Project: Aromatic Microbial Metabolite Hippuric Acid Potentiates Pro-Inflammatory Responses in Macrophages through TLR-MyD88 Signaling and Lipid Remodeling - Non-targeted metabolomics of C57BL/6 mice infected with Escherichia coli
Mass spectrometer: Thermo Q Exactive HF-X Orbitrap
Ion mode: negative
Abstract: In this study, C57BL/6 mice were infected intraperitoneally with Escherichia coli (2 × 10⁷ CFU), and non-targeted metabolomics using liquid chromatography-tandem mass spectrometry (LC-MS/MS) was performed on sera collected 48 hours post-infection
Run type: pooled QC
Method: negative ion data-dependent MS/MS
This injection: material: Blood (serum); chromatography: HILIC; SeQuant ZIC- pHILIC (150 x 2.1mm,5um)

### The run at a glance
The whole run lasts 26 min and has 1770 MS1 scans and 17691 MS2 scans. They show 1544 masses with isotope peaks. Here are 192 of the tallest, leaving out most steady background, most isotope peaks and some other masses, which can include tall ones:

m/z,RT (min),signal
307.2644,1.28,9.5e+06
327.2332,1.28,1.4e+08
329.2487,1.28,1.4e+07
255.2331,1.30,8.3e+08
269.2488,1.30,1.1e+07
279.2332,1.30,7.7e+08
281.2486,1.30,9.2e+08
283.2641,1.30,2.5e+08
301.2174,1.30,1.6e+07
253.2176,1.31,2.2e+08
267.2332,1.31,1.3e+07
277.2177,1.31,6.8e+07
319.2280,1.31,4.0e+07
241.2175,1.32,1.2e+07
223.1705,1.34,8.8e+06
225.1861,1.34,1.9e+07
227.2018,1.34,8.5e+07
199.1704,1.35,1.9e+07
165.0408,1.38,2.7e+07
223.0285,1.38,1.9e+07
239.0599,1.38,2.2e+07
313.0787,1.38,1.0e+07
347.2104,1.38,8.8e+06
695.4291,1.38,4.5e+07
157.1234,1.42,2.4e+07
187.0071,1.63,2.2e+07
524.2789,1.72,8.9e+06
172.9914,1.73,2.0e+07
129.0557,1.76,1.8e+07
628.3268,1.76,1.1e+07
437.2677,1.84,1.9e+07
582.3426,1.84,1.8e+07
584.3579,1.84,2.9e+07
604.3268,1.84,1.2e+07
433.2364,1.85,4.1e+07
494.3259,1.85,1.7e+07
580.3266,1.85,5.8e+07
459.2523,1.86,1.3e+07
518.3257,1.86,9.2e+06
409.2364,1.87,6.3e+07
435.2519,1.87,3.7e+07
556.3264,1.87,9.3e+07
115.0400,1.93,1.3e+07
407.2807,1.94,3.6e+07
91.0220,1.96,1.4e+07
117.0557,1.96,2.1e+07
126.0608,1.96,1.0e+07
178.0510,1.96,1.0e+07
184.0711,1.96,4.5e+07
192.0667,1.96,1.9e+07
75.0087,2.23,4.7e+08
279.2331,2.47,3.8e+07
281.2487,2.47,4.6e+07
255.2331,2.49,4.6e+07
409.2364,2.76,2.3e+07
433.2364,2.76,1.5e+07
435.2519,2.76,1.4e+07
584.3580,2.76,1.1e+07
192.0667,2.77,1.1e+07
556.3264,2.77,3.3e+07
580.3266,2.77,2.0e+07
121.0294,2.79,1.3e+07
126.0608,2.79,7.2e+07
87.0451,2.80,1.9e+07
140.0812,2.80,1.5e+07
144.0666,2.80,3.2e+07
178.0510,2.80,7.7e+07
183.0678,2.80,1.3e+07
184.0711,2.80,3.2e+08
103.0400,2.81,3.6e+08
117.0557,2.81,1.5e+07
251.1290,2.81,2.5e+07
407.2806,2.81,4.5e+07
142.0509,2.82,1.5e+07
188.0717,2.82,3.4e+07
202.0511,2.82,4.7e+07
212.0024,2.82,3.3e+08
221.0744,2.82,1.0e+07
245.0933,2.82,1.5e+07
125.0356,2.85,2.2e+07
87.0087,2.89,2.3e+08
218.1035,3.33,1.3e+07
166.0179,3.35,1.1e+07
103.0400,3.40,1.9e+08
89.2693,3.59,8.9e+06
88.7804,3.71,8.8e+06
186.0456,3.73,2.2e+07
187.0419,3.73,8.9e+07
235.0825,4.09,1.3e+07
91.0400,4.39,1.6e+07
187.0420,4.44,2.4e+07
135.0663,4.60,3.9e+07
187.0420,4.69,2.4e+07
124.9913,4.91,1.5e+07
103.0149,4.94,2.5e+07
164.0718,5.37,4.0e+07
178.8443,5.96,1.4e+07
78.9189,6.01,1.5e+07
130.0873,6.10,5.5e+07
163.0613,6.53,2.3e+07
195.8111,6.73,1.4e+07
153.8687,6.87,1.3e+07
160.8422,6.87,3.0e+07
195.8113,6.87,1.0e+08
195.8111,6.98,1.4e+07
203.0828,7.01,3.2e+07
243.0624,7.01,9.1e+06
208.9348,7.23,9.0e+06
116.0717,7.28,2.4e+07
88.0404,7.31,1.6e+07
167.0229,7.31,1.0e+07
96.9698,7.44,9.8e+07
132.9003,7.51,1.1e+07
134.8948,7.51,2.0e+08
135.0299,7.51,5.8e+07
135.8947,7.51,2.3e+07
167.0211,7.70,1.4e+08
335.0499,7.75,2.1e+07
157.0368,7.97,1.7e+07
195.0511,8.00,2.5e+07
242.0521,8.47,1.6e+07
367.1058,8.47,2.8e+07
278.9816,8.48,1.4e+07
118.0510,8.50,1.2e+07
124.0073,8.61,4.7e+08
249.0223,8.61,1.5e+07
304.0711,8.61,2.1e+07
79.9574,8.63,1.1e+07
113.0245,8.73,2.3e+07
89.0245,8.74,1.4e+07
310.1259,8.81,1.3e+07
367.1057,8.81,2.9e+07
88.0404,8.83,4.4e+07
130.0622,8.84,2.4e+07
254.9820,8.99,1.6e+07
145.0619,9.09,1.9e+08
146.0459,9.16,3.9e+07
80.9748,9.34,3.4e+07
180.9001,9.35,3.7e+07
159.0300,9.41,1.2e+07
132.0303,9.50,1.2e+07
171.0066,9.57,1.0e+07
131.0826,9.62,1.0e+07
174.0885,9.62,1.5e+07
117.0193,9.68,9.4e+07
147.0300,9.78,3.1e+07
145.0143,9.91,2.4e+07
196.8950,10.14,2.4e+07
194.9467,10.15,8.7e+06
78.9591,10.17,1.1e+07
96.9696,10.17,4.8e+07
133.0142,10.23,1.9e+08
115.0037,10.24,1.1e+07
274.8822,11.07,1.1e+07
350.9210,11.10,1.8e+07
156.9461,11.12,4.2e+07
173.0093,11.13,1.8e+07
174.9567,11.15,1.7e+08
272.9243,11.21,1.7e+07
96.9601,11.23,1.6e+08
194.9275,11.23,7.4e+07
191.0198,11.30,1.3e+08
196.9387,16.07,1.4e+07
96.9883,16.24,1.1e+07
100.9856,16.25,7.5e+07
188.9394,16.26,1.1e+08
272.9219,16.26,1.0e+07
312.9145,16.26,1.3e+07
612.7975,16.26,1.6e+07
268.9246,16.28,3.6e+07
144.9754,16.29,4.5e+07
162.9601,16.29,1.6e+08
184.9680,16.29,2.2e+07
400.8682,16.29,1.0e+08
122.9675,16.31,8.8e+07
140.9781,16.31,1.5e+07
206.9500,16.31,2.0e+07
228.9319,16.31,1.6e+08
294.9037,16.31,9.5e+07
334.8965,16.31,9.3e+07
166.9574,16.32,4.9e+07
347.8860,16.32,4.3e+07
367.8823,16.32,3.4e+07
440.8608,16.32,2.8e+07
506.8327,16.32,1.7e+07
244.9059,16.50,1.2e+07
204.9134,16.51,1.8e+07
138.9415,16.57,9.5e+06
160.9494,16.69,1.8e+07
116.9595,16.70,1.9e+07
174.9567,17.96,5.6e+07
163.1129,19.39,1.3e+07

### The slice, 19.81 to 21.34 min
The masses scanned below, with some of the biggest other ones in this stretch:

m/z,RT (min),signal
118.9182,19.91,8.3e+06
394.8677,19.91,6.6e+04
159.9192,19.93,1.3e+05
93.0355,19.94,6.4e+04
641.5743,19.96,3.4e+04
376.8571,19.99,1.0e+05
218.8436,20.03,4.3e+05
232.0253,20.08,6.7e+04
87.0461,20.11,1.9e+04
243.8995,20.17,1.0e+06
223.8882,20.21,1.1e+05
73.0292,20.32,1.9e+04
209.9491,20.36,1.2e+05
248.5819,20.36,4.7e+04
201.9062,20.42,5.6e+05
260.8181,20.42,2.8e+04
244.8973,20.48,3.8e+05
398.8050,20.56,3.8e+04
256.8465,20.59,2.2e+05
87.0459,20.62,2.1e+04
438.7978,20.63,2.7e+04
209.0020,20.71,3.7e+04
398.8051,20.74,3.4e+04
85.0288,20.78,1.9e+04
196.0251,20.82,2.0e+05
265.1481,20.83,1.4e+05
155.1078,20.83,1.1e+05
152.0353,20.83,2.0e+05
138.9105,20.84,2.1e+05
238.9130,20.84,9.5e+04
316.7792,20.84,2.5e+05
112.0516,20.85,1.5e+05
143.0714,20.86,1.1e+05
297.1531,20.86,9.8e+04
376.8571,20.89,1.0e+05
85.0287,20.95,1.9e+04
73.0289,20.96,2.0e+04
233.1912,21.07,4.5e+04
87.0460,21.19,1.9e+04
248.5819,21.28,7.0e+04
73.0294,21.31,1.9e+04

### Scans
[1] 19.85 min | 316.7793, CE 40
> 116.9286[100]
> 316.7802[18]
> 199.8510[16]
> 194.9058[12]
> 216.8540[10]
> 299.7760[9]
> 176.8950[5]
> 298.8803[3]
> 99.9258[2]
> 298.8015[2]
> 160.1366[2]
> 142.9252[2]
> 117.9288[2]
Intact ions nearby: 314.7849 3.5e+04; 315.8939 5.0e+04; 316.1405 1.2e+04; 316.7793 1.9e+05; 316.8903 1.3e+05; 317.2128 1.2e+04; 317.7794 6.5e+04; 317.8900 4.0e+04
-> Reads as inorganic or metal-containing ion. Estimated probability 0.80.

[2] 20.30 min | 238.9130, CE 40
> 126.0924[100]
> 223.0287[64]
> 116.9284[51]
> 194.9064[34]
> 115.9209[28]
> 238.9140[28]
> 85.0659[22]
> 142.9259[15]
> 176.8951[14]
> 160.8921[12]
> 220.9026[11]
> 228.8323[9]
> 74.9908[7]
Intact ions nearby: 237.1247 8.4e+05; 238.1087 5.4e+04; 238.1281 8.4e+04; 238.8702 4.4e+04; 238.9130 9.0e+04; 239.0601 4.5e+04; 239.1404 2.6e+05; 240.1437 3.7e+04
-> Formula: undetermined. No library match. The spectrum may be mixed.

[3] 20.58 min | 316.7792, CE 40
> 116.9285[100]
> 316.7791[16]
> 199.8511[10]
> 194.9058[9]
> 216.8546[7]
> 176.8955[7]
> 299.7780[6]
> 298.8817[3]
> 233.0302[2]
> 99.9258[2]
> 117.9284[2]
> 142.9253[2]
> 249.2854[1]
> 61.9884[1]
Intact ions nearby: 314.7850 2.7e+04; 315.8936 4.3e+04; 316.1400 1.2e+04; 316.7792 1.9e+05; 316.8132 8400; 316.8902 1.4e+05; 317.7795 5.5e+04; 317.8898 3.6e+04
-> Reads as inorganic or metal-containing ion. Estimated probability 0.80.

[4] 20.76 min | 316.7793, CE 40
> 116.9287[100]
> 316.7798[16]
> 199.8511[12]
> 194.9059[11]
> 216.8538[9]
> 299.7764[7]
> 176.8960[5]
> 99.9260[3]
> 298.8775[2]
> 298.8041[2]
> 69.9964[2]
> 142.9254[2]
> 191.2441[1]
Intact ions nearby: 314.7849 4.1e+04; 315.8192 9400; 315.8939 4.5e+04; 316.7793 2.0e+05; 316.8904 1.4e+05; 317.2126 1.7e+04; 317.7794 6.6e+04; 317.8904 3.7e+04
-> Reads as inorganic or metal-containing ion. Estimated probability 0.80.

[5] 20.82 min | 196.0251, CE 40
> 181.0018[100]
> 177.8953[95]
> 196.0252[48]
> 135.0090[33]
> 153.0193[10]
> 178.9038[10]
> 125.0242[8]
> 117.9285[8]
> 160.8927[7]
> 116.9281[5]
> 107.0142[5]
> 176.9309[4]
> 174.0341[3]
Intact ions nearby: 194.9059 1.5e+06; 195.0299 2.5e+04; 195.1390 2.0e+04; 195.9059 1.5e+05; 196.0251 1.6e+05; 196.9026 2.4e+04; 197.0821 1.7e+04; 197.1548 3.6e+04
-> Likely formula C8H7NO5 ([M-H]-, ion C8H6NO5-). Estimated probability 1.00. Likely class: Benzene and substituted derivatives.
Possible structures for C8H7NO5 [M-H]- (probability): 5-Nitrovanillin, COc1cc(C=O)cc([N+](=O)[O-])c1O, p=0.60; (4-hydroxy-3-methoxyphenyl)-nitromethanone, COc1cc(C(=O)[N+](=O)[O-])ccc1O, p=0.03; something else, p=0.37
Fragment ions: 125.0242: C6H5O3- (C2HNO2 lost); 153.0193: C7H5O4- (HNCO lost); 196.0252: precursor

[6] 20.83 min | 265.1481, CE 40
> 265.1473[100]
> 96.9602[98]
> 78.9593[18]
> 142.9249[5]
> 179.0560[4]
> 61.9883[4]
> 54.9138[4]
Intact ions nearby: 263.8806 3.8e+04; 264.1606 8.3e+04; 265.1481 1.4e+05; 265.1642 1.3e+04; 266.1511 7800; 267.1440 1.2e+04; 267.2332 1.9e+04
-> Tentative composition C12H25O4S-. Estimated probability 0.70. Likely class: Organic sulfuric acids and derivatives. This scan alone may not settle the call.
Possible structures for C12H26O4S [M-H]- (probability): Dodecyl sulfate, CCCCCCCCCCCCOS(=O)(=O)O, p=0.23; something else, p=0.77
Fragment ions: 96.9602: HO4S-; 265.1473: precursor

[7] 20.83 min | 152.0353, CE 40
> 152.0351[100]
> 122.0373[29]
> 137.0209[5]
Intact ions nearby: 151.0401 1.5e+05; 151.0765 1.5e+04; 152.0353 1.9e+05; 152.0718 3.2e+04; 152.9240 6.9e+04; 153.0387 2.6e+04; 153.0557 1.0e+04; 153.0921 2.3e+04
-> Likely formula C7H7NO3 ([M-H]-, ion C7H6NO3-).

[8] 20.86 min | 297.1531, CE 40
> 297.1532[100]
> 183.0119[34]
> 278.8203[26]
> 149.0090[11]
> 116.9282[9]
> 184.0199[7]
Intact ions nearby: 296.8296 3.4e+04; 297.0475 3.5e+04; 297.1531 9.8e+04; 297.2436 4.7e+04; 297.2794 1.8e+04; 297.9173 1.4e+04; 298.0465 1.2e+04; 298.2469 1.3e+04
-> Tentative composition C16H25O3S-. The spectrum may be mixed.

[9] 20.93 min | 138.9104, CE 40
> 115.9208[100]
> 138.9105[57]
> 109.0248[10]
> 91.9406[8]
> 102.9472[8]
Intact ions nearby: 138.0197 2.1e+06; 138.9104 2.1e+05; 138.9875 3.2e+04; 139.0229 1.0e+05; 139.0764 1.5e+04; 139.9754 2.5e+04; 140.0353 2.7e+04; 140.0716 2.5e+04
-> Reads as inorganic or metal-containing ion. Estimated probability 0.65.

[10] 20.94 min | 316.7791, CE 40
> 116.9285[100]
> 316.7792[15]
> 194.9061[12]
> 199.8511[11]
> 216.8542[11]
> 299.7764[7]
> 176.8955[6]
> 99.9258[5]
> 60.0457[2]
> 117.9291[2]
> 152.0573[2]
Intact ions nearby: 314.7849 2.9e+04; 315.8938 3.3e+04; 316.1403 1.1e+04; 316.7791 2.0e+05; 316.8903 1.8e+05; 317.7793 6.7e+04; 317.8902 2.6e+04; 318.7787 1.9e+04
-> Reads as inorganic or metal-containing ion. Estimated probability 0.80.

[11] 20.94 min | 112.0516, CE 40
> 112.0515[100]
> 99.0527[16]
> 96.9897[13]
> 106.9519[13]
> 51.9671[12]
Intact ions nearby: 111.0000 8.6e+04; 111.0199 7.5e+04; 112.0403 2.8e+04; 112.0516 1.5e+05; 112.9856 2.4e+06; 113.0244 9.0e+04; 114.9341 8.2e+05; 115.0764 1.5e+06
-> Tentative composition C4H6N3O-.

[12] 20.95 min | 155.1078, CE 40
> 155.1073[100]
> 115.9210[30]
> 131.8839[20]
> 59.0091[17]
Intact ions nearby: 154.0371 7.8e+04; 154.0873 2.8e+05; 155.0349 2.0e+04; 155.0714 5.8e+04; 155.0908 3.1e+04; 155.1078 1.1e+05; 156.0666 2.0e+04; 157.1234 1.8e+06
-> Composition C9H15O2-; not identified further. The spectrum may be mixed.

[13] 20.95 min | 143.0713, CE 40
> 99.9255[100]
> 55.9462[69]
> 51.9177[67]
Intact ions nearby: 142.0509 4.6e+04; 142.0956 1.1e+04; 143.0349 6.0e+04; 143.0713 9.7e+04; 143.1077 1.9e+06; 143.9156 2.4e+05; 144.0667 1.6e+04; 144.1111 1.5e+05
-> Tentative composition C7H11O3-. The spectrum may be mixed.

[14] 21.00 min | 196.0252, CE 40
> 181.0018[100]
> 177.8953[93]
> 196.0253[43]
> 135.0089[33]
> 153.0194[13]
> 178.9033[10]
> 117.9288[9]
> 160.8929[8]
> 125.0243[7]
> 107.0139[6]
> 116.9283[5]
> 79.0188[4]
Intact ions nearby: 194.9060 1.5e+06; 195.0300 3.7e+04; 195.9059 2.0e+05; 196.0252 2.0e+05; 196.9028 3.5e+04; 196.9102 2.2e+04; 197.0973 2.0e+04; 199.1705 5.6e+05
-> Likely formula C8H7NO5 ([M-H]-, ion C8H6NO5-). Estimated probability 1.00. Likely class: Benzene and substituted derivatives.
Possible structures for C8H7NO5 [M-H]- (probability): 5-Nitrovanillin, COc1cc(C=O)cc([N+](=O)[O-])c1O, p=0.60; (4-hydroxy-3-methoxyphenyl)-nitromethanone, COc1cc(C(=O)[N+](=O)[O-])ccc1O, p=0.03; something else, p=0.37
Fragment ions: 79.0188: C5H3O-; 125.0243: C6H5O3- (C2HNO2 lost); 153.0194: C7H5O4- (HNCO lost); 196.0253: precursor

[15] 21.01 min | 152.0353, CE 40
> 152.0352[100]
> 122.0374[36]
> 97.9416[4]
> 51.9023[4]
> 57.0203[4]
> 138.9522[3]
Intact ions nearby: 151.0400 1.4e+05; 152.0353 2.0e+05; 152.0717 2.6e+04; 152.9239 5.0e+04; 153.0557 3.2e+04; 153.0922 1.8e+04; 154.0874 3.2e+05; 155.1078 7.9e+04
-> Likely formula C7H7NO3 ([M-H]-, ion C7H6NO3-).

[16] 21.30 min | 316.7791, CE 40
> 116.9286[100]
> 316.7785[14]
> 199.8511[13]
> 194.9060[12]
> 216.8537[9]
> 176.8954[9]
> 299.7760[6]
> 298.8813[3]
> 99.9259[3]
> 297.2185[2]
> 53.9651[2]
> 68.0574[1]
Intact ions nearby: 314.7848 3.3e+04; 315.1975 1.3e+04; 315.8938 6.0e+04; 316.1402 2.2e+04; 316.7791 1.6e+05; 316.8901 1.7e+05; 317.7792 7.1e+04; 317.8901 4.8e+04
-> Reads as inorganic or metal-containing ion. Estimated probability 0.80. The spectrum may be mixed.

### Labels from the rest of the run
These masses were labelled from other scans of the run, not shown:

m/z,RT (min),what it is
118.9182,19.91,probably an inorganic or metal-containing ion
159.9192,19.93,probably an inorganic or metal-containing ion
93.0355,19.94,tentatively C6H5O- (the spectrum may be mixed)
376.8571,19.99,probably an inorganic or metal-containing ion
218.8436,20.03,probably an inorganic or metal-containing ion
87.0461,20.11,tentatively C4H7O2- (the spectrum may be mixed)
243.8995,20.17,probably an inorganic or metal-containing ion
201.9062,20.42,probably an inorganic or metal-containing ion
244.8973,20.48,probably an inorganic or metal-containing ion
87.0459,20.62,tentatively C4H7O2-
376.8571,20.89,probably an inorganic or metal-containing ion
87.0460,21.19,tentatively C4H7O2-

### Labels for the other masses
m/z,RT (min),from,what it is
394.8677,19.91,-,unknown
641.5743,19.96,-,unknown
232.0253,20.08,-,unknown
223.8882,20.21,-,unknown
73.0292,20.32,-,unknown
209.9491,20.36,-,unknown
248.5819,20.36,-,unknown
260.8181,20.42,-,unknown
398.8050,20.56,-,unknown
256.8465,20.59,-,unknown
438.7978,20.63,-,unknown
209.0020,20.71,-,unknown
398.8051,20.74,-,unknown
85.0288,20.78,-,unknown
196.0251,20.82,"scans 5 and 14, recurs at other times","probably C8H7NO5 [M-H]- (perhaps background, or a peak's tail)"
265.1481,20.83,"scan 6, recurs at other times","tentatively C12H25O4S- (perhaps background, or a peak's tail)"
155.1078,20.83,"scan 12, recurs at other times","probably C9H15O2- (the spectrum may be mixed) (perhaps background, or a peak's tail)"
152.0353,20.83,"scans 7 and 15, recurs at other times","probably C7H7NO3 [M-H]- (perhaps background, or a peak's tail)"
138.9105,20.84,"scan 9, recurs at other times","probably an inorganic or metal-containing ion (perhaps background, or a peak's tail)"
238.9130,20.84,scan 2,unknown
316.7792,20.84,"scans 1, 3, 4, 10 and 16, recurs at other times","probably an inorganic or metal-containing ion (perhaps background, or a peak's tail)"
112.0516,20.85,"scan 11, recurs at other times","tentatively C4H6N3O- (perhaps background, or a peak's tail)"
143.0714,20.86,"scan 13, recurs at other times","tentatively C7H11O3- (the spectrum may be mixed) (perhaps background, or a peak's tail)"
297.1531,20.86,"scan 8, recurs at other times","tentatively C16H25O3S- (the spectrum may be mixed) (perhaps background, or a peak's tail)"
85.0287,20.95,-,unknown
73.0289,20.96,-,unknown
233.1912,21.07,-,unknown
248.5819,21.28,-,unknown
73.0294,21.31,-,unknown